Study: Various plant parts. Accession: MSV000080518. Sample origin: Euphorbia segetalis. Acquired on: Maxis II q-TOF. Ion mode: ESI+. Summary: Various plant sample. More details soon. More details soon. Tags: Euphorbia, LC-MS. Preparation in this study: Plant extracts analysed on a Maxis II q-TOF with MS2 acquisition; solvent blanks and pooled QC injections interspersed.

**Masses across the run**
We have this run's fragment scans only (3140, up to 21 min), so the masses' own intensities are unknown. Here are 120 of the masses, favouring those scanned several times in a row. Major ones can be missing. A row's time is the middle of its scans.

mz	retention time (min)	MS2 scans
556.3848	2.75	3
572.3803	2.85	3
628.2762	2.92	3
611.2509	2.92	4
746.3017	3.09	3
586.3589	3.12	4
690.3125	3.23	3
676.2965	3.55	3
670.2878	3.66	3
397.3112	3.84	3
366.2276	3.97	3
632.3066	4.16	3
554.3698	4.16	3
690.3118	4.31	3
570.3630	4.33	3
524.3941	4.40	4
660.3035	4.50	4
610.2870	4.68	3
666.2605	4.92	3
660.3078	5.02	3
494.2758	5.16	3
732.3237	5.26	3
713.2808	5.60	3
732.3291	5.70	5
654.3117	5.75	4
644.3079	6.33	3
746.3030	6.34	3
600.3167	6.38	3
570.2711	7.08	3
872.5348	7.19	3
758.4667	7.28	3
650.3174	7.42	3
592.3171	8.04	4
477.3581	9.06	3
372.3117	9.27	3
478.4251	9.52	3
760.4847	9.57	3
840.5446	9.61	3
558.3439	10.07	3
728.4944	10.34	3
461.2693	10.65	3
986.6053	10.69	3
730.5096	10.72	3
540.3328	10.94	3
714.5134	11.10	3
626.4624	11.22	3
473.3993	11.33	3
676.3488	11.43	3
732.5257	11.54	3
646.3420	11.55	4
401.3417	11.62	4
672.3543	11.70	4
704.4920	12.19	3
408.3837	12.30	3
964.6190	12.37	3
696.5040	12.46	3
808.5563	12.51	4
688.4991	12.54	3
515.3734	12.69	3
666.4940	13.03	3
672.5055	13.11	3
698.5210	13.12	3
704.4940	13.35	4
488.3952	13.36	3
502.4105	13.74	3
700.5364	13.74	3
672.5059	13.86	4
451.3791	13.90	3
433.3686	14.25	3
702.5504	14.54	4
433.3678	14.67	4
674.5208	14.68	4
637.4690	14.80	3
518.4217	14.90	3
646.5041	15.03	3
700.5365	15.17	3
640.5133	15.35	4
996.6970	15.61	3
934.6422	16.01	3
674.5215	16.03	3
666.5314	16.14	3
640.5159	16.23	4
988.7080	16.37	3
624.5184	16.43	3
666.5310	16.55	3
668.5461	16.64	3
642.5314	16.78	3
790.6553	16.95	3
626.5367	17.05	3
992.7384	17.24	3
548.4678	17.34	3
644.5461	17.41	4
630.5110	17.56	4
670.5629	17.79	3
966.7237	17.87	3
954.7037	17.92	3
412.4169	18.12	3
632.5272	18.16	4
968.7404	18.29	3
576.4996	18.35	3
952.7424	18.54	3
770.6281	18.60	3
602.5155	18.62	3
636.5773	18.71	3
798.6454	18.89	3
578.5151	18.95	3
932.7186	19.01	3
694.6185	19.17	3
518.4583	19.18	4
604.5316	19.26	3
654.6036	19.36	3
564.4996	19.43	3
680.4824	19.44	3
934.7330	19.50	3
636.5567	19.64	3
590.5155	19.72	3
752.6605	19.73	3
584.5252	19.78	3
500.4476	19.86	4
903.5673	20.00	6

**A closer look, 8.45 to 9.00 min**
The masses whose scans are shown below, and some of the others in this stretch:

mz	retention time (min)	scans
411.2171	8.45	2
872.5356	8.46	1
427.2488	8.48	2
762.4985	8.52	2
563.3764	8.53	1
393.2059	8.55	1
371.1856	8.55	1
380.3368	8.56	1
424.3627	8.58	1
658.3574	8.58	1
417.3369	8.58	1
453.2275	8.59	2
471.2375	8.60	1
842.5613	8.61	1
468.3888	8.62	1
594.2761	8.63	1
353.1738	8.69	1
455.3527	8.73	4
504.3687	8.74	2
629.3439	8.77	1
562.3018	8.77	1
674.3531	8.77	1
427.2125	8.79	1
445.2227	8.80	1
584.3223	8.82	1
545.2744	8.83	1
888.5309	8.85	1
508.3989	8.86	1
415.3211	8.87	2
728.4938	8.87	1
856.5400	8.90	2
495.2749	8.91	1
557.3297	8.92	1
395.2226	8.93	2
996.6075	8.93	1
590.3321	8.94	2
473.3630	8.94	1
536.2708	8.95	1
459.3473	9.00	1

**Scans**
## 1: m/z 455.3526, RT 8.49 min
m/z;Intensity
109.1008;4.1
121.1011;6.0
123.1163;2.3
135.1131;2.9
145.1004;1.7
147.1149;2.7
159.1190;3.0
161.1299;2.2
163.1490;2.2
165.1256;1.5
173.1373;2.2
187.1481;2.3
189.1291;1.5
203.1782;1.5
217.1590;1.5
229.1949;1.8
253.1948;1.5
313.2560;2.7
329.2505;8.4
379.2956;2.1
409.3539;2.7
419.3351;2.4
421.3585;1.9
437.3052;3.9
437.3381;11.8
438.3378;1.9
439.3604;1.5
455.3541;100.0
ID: Low-mass fragments fit 145.1004 C11H13+, 123.1163 C9H15+, 109.1008 C8H13+.

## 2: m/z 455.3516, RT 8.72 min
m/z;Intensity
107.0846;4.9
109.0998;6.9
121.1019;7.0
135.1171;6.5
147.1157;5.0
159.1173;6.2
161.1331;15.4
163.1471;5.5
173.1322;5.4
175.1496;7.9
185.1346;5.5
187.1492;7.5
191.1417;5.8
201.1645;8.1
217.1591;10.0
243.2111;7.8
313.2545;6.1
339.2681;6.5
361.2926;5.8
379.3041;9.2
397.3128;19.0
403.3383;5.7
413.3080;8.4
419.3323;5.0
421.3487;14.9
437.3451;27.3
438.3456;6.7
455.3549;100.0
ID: Low-mass fragments fit 173.1322 C13H17+, 163.1471 C12H19+, 147.1157 C11H15+, 135.1171 C10H15+, 107.0846 C8H11+.

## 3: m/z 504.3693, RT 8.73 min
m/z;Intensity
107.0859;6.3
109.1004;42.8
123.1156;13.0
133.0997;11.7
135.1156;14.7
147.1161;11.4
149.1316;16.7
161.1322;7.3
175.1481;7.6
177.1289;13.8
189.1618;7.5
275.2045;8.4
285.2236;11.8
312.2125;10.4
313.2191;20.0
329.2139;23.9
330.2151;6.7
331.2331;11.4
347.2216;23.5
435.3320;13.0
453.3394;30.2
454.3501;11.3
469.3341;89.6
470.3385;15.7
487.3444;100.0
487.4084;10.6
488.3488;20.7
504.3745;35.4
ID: Ion formula C30H50NO5+; adduct and structure open. A better scan would help confirm this.

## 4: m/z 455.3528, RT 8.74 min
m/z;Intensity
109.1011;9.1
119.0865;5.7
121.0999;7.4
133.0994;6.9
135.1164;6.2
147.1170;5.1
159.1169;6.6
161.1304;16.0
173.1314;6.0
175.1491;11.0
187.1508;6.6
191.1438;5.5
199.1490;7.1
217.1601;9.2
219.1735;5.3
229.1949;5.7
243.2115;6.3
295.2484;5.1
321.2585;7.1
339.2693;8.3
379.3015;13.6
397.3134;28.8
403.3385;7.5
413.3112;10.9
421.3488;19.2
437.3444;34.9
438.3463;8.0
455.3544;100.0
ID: Low-mass fragments fit 173.1314 C13H17+, 159.1169 C12H15+, 147.1170 C11H15+, 135.1164 C10H15+, 109.1011 C8H13+.

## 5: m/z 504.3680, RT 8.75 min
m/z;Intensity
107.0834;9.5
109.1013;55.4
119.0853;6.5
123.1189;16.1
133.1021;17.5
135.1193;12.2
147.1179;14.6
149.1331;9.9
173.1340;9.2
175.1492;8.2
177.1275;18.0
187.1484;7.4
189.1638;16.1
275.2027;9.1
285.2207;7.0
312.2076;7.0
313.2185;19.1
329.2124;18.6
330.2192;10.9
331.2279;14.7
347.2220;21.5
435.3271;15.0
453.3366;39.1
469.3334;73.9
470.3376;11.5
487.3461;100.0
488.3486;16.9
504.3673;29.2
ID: Ion formula C30H50NO5+; adduct and structure open. A better scan would help confirm this.

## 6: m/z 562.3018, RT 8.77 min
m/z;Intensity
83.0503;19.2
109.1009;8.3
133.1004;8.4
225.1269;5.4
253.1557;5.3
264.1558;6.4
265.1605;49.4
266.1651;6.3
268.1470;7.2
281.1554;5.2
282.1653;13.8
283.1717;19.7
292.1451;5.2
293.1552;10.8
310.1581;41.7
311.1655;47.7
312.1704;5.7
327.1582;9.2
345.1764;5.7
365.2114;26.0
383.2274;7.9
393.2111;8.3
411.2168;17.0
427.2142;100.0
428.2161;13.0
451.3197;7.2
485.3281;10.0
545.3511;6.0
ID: Low-mass fragments fit 109.1009 C8H13+.

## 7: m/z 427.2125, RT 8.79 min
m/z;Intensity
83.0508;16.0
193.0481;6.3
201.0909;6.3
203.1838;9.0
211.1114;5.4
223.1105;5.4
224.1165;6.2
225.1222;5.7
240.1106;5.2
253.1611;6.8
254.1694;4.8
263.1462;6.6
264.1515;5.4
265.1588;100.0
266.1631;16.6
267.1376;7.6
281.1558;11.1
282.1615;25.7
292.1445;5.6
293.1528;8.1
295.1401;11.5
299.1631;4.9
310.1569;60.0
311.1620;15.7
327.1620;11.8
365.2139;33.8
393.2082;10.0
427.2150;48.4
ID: Best ion formula, uncertain: C25H31O6+. Estimated probability 0.81.
Fragment ions: 193.0481: C10H9O4+; 201.0909: C13H13O2+; 211.1114: C15H15O+; 223.1105: C16H15O+; 265.1588: C19H21O+; 267.1376: C18H19O2+; 282.1615: C19H22O2+•; 293.1528: C20H21O2+; 299.1631: C19H23O3+; 310.1569: C20H22O3+•; 427.2150: C25H31O6+ (precursor)

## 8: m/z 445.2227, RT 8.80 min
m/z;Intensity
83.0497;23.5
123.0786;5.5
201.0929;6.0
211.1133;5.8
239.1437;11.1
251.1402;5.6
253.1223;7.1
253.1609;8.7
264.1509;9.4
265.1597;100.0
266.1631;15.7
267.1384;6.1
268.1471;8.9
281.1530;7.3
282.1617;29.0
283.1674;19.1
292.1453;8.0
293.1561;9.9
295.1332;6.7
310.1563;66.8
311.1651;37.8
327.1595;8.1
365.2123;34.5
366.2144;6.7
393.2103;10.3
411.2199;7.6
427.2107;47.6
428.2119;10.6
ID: Ion formula C25H33O7+; adduct and structure open.

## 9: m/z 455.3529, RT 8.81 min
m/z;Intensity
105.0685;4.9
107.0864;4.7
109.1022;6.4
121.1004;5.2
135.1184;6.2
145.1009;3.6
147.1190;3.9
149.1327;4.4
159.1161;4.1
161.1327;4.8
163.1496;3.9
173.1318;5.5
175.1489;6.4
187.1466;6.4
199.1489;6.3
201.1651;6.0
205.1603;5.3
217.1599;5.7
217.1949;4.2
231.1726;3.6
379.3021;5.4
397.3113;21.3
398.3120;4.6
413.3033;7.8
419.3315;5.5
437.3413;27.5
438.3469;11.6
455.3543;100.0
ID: Neutral losses: H2O to 437.3413, 2 H2O to 419.3315, C3H6 to 413.3033. Low-mass fragments fit 173.1318 C13H17+, 161.1327 C12H17+, 159.1161 C12H15+, 149.1327 C11H17+, 145.1009 C11H13+.

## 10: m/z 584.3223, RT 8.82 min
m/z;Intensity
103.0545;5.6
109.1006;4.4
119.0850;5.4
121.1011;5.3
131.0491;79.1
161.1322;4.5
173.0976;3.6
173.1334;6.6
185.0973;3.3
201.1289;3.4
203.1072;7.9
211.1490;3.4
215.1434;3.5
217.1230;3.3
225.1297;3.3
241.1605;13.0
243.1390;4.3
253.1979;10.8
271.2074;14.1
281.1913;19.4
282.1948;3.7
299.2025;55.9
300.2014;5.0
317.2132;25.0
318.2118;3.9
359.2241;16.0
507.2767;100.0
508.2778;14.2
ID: Low-mass fragments fit 119.0850 C9H11+, 103.0545 C8H7+.

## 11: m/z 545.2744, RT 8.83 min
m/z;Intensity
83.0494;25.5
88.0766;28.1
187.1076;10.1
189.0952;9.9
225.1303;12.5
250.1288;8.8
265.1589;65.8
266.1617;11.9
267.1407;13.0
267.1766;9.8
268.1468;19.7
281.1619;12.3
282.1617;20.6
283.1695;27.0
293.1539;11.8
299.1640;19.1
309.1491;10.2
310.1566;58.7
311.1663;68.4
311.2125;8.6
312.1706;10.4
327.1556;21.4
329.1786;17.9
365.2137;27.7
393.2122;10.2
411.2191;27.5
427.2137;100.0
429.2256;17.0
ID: Low-mass fragments fit 83.0494 C5H7O+.

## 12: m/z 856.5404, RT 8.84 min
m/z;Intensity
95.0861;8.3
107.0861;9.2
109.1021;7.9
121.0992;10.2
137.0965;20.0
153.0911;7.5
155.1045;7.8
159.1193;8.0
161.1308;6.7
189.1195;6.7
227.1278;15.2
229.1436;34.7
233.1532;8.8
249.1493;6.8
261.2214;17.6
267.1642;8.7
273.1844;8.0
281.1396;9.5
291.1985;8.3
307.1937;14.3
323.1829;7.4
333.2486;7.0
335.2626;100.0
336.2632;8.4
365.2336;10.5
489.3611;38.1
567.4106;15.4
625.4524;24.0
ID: Low-mass fragments fit 153.0911 C9H13O2+, 137.0965 C9H13O+.

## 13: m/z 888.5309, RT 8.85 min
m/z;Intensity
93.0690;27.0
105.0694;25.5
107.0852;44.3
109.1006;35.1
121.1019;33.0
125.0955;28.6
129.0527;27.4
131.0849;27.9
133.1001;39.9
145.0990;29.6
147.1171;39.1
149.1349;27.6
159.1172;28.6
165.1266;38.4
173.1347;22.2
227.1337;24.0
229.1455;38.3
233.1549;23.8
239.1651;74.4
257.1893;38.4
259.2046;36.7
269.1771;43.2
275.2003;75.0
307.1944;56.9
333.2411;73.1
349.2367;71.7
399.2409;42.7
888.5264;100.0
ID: Low-mass fragments fit 159.1172 C12H15+, 147.1171 C11H15+, 131.0849 C10H11+, 109.1006 C8H13+, 107.0852 C8H11+, 105.0694 C8H9+, 93.0690 C7H9+.

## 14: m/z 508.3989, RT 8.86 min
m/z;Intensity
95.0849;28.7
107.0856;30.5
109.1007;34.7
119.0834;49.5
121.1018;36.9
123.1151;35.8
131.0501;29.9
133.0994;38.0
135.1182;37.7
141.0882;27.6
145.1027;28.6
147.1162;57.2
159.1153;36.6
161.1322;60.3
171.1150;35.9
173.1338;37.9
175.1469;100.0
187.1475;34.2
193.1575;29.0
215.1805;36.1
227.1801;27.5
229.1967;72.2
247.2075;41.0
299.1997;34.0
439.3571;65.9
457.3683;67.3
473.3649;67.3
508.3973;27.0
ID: Ion formula C30H54NO5+; adduct and structure open. A better scan would help confirm this.

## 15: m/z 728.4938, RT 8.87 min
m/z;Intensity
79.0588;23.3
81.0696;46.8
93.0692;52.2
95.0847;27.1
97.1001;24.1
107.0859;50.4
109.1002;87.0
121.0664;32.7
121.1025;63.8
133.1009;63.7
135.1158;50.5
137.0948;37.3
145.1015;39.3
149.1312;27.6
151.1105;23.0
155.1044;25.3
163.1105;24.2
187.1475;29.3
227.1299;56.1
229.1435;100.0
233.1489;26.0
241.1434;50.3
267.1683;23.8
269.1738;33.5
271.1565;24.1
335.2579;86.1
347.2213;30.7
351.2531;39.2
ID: Low-mass fragments fit 145.1015 C11H13+, 135.1158 C10H15+, 109.1002 C8H13+, 107.0859 C8H11+, 95.0847 C7H11+, 93.0692 C7H9+, 81.0696 C6H9+.

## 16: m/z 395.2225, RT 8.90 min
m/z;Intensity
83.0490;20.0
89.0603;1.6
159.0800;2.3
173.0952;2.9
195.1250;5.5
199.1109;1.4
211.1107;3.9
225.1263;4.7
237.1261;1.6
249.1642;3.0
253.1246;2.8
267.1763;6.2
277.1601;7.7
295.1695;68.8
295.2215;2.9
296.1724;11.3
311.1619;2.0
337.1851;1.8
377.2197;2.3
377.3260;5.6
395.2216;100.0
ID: Best ion formula, uncertain: C25H31O4+. Estimated probability 0.72.
Fragment ions: 83.0490: C5H7O+; 173.0952: C12H13O+; 211.1107: C15H15O+; 225.1263: C16H17O+; 249.1642: C19H21+; 295.1695: C20H23O2+; 395.2216: C25H31O4+ (precursor)

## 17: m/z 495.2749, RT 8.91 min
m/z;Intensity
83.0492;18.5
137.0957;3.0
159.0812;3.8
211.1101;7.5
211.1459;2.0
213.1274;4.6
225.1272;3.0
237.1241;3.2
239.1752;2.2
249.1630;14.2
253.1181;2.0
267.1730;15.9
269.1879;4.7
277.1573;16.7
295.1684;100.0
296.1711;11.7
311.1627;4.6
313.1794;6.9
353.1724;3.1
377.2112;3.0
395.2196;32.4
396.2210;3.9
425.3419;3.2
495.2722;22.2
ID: Best ion formula, uncertain: C30H39O6+. Estimated probability 0.86. Likely class: Prenol lipids.
Fragment ions: 83.0492: C5H7O+; 213.1274: C15H17O+; 249.1630: C19H21+; 267.1730: C19H23O+; 277.1573: C20H21O+; 295.1684: C20H23O2+; 311.1627: C20H23O3+; 313.1794: C20H25O3+; 395.2196: C25H31O4+; 495.2722: C30H39O6+ (precursor)

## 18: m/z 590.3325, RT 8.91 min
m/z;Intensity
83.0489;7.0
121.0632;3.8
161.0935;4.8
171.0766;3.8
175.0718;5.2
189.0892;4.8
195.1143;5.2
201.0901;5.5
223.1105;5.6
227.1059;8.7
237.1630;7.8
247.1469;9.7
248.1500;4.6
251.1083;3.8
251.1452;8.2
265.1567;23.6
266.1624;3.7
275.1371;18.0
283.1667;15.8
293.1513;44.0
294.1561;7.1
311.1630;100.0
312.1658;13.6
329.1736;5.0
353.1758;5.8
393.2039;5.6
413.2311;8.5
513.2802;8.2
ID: Best ion formula, uncertain: C32H48NO9+. Another ion of the same compound would help confirm this.

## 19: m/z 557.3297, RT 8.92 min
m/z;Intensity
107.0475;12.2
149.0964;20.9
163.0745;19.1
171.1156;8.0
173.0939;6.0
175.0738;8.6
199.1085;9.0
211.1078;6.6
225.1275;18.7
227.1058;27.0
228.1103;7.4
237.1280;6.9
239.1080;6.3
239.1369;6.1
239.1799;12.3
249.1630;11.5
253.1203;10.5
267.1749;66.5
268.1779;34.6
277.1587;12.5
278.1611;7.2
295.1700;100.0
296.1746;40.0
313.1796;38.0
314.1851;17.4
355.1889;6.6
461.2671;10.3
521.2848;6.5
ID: Low-mass fragments fit 171.1156 C13H15+, 149.0964 C10H13O+.

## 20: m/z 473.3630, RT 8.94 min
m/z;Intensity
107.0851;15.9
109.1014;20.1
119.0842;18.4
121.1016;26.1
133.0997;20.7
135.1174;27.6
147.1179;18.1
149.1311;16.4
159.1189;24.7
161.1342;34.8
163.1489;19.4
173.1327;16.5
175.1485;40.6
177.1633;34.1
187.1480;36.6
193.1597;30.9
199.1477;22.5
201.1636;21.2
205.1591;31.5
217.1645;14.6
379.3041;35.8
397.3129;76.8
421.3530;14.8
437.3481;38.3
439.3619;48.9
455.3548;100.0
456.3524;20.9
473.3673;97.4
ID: Low-mass fragments fit 173.1327 C13H17+, 109.1014 C8H13+, 107.0851 C8H11+.

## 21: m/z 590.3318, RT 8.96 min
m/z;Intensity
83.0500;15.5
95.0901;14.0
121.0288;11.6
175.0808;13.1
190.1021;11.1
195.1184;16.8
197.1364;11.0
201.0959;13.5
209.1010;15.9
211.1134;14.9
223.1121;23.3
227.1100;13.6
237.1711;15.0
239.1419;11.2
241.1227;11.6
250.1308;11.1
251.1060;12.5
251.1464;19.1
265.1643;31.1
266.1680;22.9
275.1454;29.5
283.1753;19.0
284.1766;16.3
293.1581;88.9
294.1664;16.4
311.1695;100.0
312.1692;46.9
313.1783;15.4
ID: Best ion formula, uncertain: C32H48NO9+. Estimated probability 0.61.
Fragment ions: 121.0288: C7H5O2+; 209.1010: C8H17O6+; 223.1121: C16H15O+; 237.1711: C14H23NO2+•; 239.1419: C17H19O+; 241.1227: C16H17O2+; 251.1060: C17H15O2+; 265.1643: C12H25O6+; 283.1753: C12H27O7+; 284.1766: C19H24O2+•; 293.1581: C13H25O7+; 311.1695: C13H27O8+; 313.1783: C20H25O3+

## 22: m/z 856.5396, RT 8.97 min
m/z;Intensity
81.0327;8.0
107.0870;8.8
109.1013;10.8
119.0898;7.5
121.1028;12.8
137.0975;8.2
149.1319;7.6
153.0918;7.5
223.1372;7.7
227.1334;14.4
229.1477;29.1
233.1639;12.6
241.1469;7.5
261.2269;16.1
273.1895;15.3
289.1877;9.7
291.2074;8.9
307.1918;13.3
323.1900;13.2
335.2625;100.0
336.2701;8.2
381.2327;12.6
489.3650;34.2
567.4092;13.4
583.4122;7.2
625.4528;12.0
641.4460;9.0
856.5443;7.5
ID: Low-mass fragments fit 149.1319 C11H17+, 109.1013 C8H13+.

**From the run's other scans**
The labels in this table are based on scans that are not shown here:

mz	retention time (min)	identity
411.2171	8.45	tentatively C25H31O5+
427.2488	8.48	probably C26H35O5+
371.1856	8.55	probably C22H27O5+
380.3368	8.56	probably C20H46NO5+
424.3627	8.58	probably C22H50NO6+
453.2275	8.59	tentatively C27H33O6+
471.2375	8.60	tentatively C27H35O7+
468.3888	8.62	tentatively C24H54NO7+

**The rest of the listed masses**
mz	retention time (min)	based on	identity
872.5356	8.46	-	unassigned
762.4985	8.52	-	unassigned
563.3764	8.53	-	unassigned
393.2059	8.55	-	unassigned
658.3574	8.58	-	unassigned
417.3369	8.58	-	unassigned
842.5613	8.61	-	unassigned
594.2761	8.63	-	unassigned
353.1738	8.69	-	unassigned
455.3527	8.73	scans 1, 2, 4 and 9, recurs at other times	unassigned (perhaps background, or a peak's tail)
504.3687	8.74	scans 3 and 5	probably C30H50NO5+
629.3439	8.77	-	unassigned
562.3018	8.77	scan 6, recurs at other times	unassigned (perhaps background, or a peak's tail)
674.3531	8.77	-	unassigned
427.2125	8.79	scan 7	tentatively C25H31O6+
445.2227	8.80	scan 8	probably C25H33O7+
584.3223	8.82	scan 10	unassigned
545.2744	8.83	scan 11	unassigned
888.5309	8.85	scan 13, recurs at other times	unassigned (perhaps background, or a peak's tail)
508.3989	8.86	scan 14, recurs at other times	probably C30H54NO5+ (perhaps background, or a peak's tail)
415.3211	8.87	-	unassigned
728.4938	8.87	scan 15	unassigned
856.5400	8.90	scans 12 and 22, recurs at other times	unassigned (perhaps background, or a peak's tail)
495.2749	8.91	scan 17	tentatively C30H39O6+
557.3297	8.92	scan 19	unassigned
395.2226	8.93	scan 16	tentatively C25H31O4+
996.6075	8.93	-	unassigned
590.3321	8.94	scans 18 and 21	tentatively C32H48NO9+
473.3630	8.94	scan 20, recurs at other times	unassigned (perhaps background, or a peak's tail)
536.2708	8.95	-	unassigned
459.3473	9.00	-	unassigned